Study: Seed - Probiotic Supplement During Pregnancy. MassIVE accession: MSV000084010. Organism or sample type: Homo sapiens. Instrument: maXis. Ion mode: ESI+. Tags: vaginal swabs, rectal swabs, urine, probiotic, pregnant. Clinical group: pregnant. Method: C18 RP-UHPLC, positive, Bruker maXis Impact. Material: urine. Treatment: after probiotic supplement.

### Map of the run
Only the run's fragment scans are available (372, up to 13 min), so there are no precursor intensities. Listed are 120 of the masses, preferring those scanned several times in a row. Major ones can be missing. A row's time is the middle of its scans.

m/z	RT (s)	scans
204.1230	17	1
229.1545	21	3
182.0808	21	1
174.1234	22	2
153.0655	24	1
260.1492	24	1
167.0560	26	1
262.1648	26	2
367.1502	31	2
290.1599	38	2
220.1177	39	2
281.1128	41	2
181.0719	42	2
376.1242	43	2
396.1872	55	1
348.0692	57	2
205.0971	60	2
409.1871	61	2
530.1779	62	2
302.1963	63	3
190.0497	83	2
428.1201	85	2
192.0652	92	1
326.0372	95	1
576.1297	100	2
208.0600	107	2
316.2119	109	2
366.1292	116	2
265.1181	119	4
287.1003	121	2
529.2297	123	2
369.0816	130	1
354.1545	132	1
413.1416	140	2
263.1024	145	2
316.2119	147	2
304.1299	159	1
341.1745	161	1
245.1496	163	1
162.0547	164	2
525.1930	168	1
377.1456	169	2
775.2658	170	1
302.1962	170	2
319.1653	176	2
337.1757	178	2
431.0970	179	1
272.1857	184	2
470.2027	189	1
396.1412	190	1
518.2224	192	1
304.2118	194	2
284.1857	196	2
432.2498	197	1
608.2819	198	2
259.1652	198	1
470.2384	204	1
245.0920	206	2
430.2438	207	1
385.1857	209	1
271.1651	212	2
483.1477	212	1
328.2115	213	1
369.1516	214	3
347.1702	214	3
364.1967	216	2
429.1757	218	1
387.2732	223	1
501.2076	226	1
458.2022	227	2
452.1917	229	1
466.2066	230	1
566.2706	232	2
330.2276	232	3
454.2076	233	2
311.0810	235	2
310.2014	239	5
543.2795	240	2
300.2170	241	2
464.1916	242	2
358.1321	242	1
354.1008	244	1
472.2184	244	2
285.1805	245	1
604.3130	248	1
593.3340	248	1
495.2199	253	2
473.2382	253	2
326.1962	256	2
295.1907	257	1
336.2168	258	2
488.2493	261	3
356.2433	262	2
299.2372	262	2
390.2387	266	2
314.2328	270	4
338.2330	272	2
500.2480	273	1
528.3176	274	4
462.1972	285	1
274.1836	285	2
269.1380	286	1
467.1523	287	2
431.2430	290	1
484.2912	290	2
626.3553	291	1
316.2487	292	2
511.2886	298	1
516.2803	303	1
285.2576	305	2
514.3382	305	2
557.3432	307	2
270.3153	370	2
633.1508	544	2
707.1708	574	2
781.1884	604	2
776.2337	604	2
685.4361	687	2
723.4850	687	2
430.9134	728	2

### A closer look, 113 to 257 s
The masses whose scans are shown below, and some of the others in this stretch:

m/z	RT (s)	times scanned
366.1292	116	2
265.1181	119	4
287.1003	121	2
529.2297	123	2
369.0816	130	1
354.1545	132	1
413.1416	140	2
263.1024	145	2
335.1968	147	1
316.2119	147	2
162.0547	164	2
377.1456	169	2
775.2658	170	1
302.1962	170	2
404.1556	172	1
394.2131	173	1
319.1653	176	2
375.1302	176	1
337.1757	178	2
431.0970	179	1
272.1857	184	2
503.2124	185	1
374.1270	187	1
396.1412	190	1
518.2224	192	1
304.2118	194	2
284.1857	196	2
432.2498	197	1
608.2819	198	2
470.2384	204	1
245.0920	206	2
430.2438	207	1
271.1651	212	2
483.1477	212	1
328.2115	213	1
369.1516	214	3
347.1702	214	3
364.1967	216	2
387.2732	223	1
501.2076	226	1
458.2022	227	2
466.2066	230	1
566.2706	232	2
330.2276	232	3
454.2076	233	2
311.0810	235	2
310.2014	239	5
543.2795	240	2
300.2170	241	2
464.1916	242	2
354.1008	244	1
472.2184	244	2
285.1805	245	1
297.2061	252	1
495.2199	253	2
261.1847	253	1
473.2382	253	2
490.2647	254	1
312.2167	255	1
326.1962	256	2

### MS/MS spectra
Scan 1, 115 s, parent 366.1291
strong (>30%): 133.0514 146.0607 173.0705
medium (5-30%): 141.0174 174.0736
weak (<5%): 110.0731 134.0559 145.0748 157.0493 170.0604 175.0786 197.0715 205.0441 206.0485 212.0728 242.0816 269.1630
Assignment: Ion C16H20N3O7+, likely [M+NH4]+ of C16H16N2O7; structure open. Likely class: Organooxygen compounds.
Structure candidates for C16H16N2O7 [M+NH4]+, most likely first:
N#CCc1c[nH]c2cccc(OC3OC(C(=O)O)C(O)C(O)C3O)c12 (in silico), p=7%
N#CCc1c[nH]c2cc(OC3OC(C(=O)O)C(O)C(O)C3O)ccc12 (in silico), p=6%
none of these, p=87%
Peaks:
133.0514 C8H7NO+•
141.0174 C6H5O4+
145.0748 C9H9N2+
173.0705 C10H9N2O+

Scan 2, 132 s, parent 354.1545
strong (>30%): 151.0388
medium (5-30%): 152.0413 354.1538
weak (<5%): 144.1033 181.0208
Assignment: The ion is C17H24NO7+.
Peaks:
151.0388 C8H7O3+
354.1538 C17H24NO7+ (precursor)

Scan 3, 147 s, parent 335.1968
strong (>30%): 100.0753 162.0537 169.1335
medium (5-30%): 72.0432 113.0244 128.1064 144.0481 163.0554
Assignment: The ion is C18H27N2O4+. Likely class: Benzene and substituted derivatives.
Peaks:
100.0753 C5H10NO+
128.1064 C7H14NO+
162.0537 C9H8NO2+
169.1335 C9H17N2O+

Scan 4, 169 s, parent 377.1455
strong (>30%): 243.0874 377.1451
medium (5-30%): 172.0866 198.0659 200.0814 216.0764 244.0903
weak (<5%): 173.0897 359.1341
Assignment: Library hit: Riboflavin; C17H20N4O6; [M+H]+; Cc1cc2nc3c(=O)[nH]c(=O)nc-3n(CC(O)C(O)C(O)CO)c2cc1C. Isomers are not excluded. (Organoheterocyclic compounds > Pteridines and derivatives).
Peaks:
172.0866 C10H10N3+
198.0659 C11H8N3O+
200.0814 C11H10N3O+
243.0874 C12H11N4O2+
359.1341 C17H19N4O5+ loss of H2O
377.1451 C17H21N4O6+ (precursor)

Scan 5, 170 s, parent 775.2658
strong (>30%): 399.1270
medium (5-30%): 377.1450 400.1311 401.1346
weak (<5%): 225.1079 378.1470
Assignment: Elutes with scan 4, and together they fit one molecule, C17H20N4O6, as [M+H]+ there and [2M+Na]+ here. [2M+Na]+ of C17H20N4O6; a weak lead is Riboflavin, Cc1cc2nc3c(=O)[nH]c(=O)nc-3n(CC(O)C(O)C(O)CO)c2cc1C or something close to it. This ion alone may not settle the call.

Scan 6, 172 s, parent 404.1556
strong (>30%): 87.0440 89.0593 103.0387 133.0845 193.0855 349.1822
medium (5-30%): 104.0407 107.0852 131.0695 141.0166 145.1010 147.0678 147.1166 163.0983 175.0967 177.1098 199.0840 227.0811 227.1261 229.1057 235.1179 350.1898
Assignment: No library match. Formula: undetermined. Small ions: 147.1166 C11H15+, 145.1010 C11H13+, 107.0852 C8H11+, 103.0387 C4H7O3+, 89.0593 C4H9O2+, 87.0440 C4H7O2+. Often a marker: 89.0593 (polyethylene glycol unit); isomers are possible.

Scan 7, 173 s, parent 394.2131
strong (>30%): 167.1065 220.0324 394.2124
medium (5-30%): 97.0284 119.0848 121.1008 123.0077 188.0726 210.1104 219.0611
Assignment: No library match. Formula: undetermined. Small ions: 167.1065 C10H15O2+, 121.1008 C9H13+, 119.0848 C9H11+, 97.0284 C5H5O2+.

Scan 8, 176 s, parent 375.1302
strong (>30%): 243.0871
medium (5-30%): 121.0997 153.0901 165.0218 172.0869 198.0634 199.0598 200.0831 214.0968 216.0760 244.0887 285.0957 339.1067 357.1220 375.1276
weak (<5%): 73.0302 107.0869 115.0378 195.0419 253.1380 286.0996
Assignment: Ion C17H19N4O6+, likely [M+H]+ of C17H18N4O6; structure open. Likely class: Pteridines and derivatives.
Structure candidates for C17H18N4O6 [M+H]+, most likely first:
Cc1cc2nc3c(=O)[nH]c(=O)nc-3n(CC(O)C(O)C(=O)CO)c2cc1C, p=27%
Cc1cc2nc3c(=O)[nH]c(=O)nc-3n(CC3OC(O)C(O)C3O)c2cc1C, p=6%
none of these, p=67%
Peaks:
115.0378 C5H7O3+
153.0901 C9H13O2+
172.0869 C10H10N3+
199.0598 C9H11O5+
214.0968 C12H12N3O+
216.0760 C11H10N3O2+
243.0871 C12H11N4O2+
339.1067 C17H15N4O4+ loss of 2 H2O
375.1276 C17H19N4O6+ (precursor)

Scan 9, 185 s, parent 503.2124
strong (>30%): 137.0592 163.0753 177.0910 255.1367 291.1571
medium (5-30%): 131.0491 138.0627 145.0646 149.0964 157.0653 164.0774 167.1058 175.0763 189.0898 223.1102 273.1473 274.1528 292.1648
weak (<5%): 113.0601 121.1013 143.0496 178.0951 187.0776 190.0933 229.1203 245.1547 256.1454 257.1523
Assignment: Ion C23H35O12+, likely [M+H]+ of C23H34O12; structure open.
Peaks:
131.0491 C9H7O+
137.0592 C8H9O2+
145.0646 C10H9O+
149.0964 C10H13O+
157.0653 C11H9O+
163.0753 C10H11O2+
167.1058 C10H15O2+
177.0910 C11H13O2+
189.0898 C12H13O2+
223.1102 C16H15O+
255.1367 C17H19O2+
273.1473 C17H21O3+

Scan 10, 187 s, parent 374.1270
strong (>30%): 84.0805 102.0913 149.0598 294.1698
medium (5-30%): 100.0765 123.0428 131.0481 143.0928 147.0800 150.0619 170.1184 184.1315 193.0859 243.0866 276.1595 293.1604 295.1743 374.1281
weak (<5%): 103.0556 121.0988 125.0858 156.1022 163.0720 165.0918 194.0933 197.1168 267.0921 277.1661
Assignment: Ion C16H24NO7S+, likely [M+H]+ of C16H23NO7S; structure open.
Structure candidates for C16H23NO7S [M+H]+, most likely first:
O=C(CCCCc1ccc(O)c(OS(=O)(=O)O)c1)N1CCC(O)CC1, p=46%
O=C(CCCCc1ccc(O)c(OS(=O)(=O)O)c1)N1CCCC(O)C1 (in silico), p=3%
none of these, p=51%
Peaks:
84.0805 C5H10N+
102.0913 C5H12NO+
123.0428 C7H7O2+
131.0481 C9H7O+
147.0800 C10H11O+
149.0598 C9H9O2+
156.1022 C8H14NO2+
193.0859 C11H13O3+
197.1168 C11H17O3+
243.0866 C11H15O6+
276.1595 C16H22NO3+ loss of H2O4S
294.1698 C16H24NO4+ loss of SO3
374.1281 C16H24NO7S+ (precursor)

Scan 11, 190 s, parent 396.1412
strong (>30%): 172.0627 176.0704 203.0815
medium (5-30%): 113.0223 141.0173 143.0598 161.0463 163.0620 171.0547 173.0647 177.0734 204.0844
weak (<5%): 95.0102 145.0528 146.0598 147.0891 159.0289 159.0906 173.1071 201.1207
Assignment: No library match. Ranked ion formulas (unconfirmed): C18H18N7O4+, score 0.13. Small ions: 143.0598 C9H7N2+.

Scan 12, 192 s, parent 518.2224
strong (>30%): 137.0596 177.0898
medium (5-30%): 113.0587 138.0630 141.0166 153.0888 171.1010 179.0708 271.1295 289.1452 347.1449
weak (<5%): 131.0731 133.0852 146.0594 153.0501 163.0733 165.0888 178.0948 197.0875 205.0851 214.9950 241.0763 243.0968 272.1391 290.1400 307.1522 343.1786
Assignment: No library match. Formula: undetermined. Small ions: 171.1010 C9H15O3+, 137.0596 C8H9O2+.

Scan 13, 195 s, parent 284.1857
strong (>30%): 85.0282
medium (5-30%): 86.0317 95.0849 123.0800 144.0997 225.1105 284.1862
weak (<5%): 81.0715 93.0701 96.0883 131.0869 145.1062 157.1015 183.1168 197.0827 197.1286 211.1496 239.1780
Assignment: The ion is C15H26NO4+. Likely class: Fatty Acyls.
Peaks:
85.0282 C4H5O2+
95.0849 C7H11+
123.0800 C8H11O+
284.1862 C15H26NO4+ (precursor)

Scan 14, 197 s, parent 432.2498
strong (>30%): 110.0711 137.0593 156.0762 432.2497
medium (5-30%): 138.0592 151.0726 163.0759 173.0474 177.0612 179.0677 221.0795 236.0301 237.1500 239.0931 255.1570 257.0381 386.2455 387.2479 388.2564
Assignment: Tentative composition C23H34N3O5+.
Structure candidates for C23H33N3O5 [M+H]+, most likely first:
COc1cc(CCCCCCCCCC(=O)NC(Cc2cnc[nH]2)C(=O)O)ccc1O (in silico), p=6%
O=C(CCCCCCCCCCc1ccc(O)c(O)c1)NC(Cc1cnc[nH]1)C(=O)O (in silico), p=3%
CCCCCC(CC(=O)CCc1ccc(O)c(OC)c1)n1cnc(CC(N)C(=O)O)c1 (in silico), p=3%
none of these, p=88%
Peaks:
110.0711 C5H8N3+
137.0593 C8H9O2+
156.0762 C6H10N3O2+
179.0677 C8H9N3O2+•
221.0795 C12H13O4+
236.0301 C9H6N3O5+
237.1500 C17H19N+•
239.0931 C15H13NO2+•
432.2497 C23H34N3O5+ (precursor)

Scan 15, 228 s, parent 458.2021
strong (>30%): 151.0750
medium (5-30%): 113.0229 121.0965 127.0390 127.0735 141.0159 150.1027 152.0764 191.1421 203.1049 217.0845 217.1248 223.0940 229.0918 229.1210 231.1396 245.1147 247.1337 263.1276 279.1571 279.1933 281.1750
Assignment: Ion C21H32NO10+, likely [M+NH4]+ of C21H28O10; structure open. Likely class: Organooxygen compounds.
Structure candidates for C21H28O10 [M+NH4]+, most likely first:
gamma-CEHC glucuronide, Cc1c(OC2OC(C(=O)O)C(O)C(O)C2O)cc2c(c1C)OC(C)(CCC(=O)O)CC2, p=18%
none of these, p=82%
Peaks:
113.0229 C5H5O3+
127.0390 C6H7O3+
151.0750 C9H11O2+
191.1421 C13H19O+
217.0845 C13H13O3+
229.0918 C7H17O8+
229.1210 C15H17O2+
263.1276 C15H19O4+
281.1750 C16H25O4+

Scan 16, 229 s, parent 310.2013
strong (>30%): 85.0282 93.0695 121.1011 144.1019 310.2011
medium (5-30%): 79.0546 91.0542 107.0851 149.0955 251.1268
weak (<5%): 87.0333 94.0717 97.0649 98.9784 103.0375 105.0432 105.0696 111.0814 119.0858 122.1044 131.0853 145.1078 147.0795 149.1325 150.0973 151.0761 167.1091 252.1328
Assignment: CAR 10:3, C17H27NO4, [M+H]+; acylcarnitine by its class-specific fragments. Double-bond position and branching are not determined.
Peaks:
79.0546 C6H7+
85.0282 C4H5O2+
91.0542 C7H7+
93.0695 C7H9+
107.0851 C8H11+
121.1011 C9H13+
131.0853 C10H11+
144.1019 C7H14NO2+
149.0955 C10H13O+
251.1268 C14H19O4+ loss of C3H9N
310.2011 C17H28NO4+ (precursor)

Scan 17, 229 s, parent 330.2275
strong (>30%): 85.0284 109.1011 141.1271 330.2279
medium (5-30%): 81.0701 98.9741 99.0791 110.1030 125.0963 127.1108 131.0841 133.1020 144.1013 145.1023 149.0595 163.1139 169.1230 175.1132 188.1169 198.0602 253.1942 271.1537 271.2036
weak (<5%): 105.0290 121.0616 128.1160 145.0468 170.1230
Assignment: Lipid: CAR 10:1;O (C17H31NO5, [M+H]+).
Peaks:
81.0701 C6H9+
85.0284 C4H5O2+
109.1011 C8H13+
125.0963 C8H13O+
127.1108 C8H15O+
141.1271 C9H17O+
144.1013 C7H14NO2+
149.0595 C9H9O2+
271.1537 C14H23O5+ loss of C3H9N
330.2279 C17H32NO5+ (precursor)

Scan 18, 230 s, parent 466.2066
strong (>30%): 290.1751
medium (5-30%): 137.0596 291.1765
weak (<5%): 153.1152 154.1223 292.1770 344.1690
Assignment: Ion C23H32NO9+, likely [M+H]+ of C23H31NO9; structure open. Likely class: Organooxygen compounds.
Structure candidates for C23H31NO9 [M+H]+, most likely first:
COc1cc(CCC=CC(=O)N2CCCCC2)ccc1OC1OC(C(=O)O)C(O)C(O)C1O (in silico), p=19%
none of these, p=81%
Peaks:
137.0596 C8H9O2+
154.1223 C9H16NO+
290.1751 C17H24NO3+

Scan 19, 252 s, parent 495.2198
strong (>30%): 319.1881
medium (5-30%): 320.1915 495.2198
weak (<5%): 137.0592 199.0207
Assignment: Ion C23H36NaO10+, likely [M+Na]+ of C23H36O10; structure open.
Peaks:
199.0207 C6H8NaO6+
319.1881 C17H28NaO4+
495.2198 C23H36NaO10+ (precursor)

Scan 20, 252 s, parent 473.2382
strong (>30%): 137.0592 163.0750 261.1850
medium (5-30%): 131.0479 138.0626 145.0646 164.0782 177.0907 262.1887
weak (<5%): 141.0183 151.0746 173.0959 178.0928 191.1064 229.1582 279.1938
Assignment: Appears at about the same time as scan 19, and the two masses fit one molecule, C23H36O10, as [M+Na]+ there and [M+H]+ here. The ion is then C23H37O10+.
Peaks:
131.0479 C9H7O+
137.0592 C8H9O2+
145.0646 C10H9O+
163.0750 C10H11O2+
177.0907 C11H13O2+
261.1850 C17H25O2+

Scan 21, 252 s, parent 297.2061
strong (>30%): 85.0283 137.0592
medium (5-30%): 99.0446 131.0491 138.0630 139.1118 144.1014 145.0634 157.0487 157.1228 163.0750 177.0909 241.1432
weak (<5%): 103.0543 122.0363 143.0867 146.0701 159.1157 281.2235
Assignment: Tentative composition C17H29O4+. This ion alone may not settle the call.
Peaks:
85.0283 C4H5O2+
99.0446 C5H7O2+
103.0543 C8H7+
131.0491 C9H7O+
137.0592 C8H9O2+
139.1118 C9H15O+
145.0634 C10H9O+
157.0487 C7H9O4+
157.1228 C9H17O2+
159.1157 C12H15+
163.0750 C10H11O2+
241.1432 C13H21O4+ loss of C4H8

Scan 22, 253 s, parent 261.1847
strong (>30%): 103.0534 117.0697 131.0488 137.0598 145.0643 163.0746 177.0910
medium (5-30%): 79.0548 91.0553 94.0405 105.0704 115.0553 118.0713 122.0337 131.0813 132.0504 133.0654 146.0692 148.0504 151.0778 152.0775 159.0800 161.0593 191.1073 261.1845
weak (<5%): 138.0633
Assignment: The ion is C17H25O2+. Likely class: Phenols.
Peaks:
79.0548 C6H7+
103.0534 C8H7+
105.0704 C8H9+
117.0697 C9H9+
131.0488 C9H7O+
137.0598 C8H9O2+
145.0643 C10H9O+
159.0800 C11H11O+
161.0593 C10H9O2+
163.0746 C10H11O2+ loss of C7H14
177.0910 C11H13O2+ loss of C6H12
261.1845 C17H25O2+ (precursor)

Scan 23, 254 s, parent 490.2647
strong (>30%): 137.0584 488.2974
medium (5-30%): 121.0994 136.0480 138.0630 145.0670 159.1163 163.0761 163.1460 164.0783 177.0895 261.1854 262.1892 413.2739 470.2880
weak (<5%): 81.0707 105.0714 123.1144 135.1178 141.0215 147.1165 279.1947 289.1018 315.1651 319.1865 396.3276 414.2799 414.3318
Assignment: Appears at about the same time as scan 19, and the two masses fit one molecule, C23H36O10, as [M+Na]+ there and [M+NH4]+ here. That would make the ion C23H40NO10+.

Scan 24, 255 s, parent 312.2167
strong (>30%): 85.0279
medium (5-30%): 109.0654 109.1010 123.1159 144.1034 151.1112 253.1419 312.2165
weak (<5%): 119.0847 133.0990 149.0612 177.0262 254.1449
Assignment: The ion is C17H30NO4+. Likely class: Fatty Acyls.
Peaks:
85.0279 C4H5O2+
109.0654 C7H9O+
109.1010 C8H13+
123.1159 C9H15+
151.1112 C10H15O+
253.1419 C14H21O4+ loss of C3H9N
312.2165 C17H30NO4+ (precursor)

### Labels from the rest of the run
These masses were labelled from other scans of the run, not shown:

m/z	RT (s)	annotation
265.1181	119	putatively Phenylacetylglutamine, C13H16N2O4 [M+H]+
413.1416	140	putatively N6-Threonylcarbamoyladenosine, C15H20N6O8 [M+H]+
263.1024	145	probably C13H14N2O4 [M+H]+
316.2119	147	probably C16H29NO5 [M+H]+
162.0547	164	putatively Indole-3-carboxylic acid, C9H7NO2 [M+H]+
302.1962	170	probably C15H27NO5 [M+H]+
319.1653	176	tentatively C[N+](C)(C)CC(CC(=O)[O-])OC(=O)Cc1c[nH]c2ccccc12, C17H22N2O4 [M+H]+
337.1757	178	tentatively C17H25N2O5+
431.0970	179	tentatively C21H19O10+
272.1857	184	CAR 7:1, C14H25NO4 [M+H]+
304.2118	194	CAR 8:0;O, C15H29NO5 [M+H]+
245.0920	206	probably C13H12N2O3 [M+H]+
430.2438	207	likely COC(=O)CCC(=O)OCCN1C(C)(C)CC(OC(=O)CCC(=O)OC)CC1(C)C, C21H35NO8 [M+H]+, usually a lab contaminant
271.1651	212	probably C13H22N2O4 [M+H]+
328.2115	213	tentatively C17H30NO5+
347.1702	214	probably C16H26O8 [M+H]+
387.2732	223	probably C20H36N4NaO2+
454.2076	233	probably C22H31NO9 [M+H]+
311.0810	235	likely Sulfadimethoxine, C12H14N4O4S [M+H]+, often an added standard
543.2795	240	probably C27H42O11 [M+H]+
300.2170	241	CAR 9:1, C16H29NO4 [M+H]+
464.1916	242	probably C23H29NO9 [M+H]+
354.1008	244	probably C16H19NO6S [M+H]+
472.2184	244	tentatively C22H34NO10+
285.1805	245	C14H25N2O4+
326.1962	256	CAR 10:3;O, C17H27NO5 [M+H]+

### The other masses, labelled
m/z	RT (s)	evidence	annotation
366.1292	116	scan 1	probably C16H16N2O7 [M+NH4]+
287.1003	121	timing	probably [M+Na]+ of the molecule that gives 265.1181 (putatively Phenylacetylglutamine)
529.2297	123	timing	probably [2M+H]+ of the molecule that gives 265.1181 (putatively Phenylacetylglutamine)
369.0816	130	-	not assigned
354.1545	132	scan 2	C17H24NO7+
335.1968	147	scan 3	C18H27N2O4+
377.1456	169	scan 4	putatively Riboflavin, C17H20N4O6 [M+H]+
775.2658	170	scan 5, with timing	probably [2M+Na]+ of the molecule that gives 377.1456 (putatively Riboflavin)
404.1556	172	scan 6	not assigned
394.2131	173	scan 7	not assigned
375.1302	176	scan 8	probably C17H18N4O6 [M+H]+
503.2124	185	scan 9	probably C23H34O12 [M+H]+
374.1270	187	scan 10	probably C16H23NO7S [M+H]+
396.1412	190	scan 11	not assigned
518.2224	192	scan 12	not assigned
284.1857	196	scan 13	C15H26NO4+
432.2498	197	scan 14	tentatively C23H34N3O5+
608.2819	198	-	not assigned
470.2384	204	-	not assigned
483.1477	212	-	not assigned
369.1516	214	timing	probably [M+Na]+ of the molecule that gives 347.1702 (C16H26O8)
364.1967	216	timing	probably [M+NH4]+ of the molecule that gives 347.1702 (C16H26O8)
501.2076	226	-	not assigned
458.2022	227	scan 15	probably C21H28O10 [M+NH4]+
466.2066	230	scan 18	probably C23H31NO9 [M+H]+
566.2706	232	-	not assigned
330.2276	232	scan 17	CAR 10:1;O, C17H31NO5 [M+H]+
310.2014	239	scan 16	CAR 10:3, C17H27NO4 [M+H]+
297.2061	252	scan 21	tentatively C17H29O4+
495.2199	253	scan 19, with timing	probably [M+Na]+ of the molecule that gives 473.2382 (C23H36O10)
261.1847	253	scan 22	C17H25O2+
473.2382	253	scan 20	probably C23H36O10 [M+H]+
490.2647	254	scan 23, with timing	probably [M+NH4]+ of the molecule that gives 473.2382 (C23H36O10)
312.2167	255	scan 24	C17H30NO4+

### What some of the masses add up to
- At 119 s, 3 masses probably come from one molecule, putatively Phenylacetylglutamine (C13H16N2O4): 265.1181 [M+H]+, 287.1003 [M+Na]+ and 529.2297 [2M+H]+.
- At 169 s, 2 masses probably come from one molecule, putatively Riboflavin (C17H20N4O6): 377.1456 [M+H]+ and 775.2658 [2M+Na]+.
- At 214 s, 3 masses probably come from one molecule, C16H26O8: 347.1702 [M+H]+, 369.1516 [M+Na]+ and 364.1967 [M+NH4]+.
- At 253 s, 3 masses probably come from one molecule, C23H36O10: 473.2382 [M+H]+, 495.2199 [M+Na]+ and 490.2647 [M+NH4]+.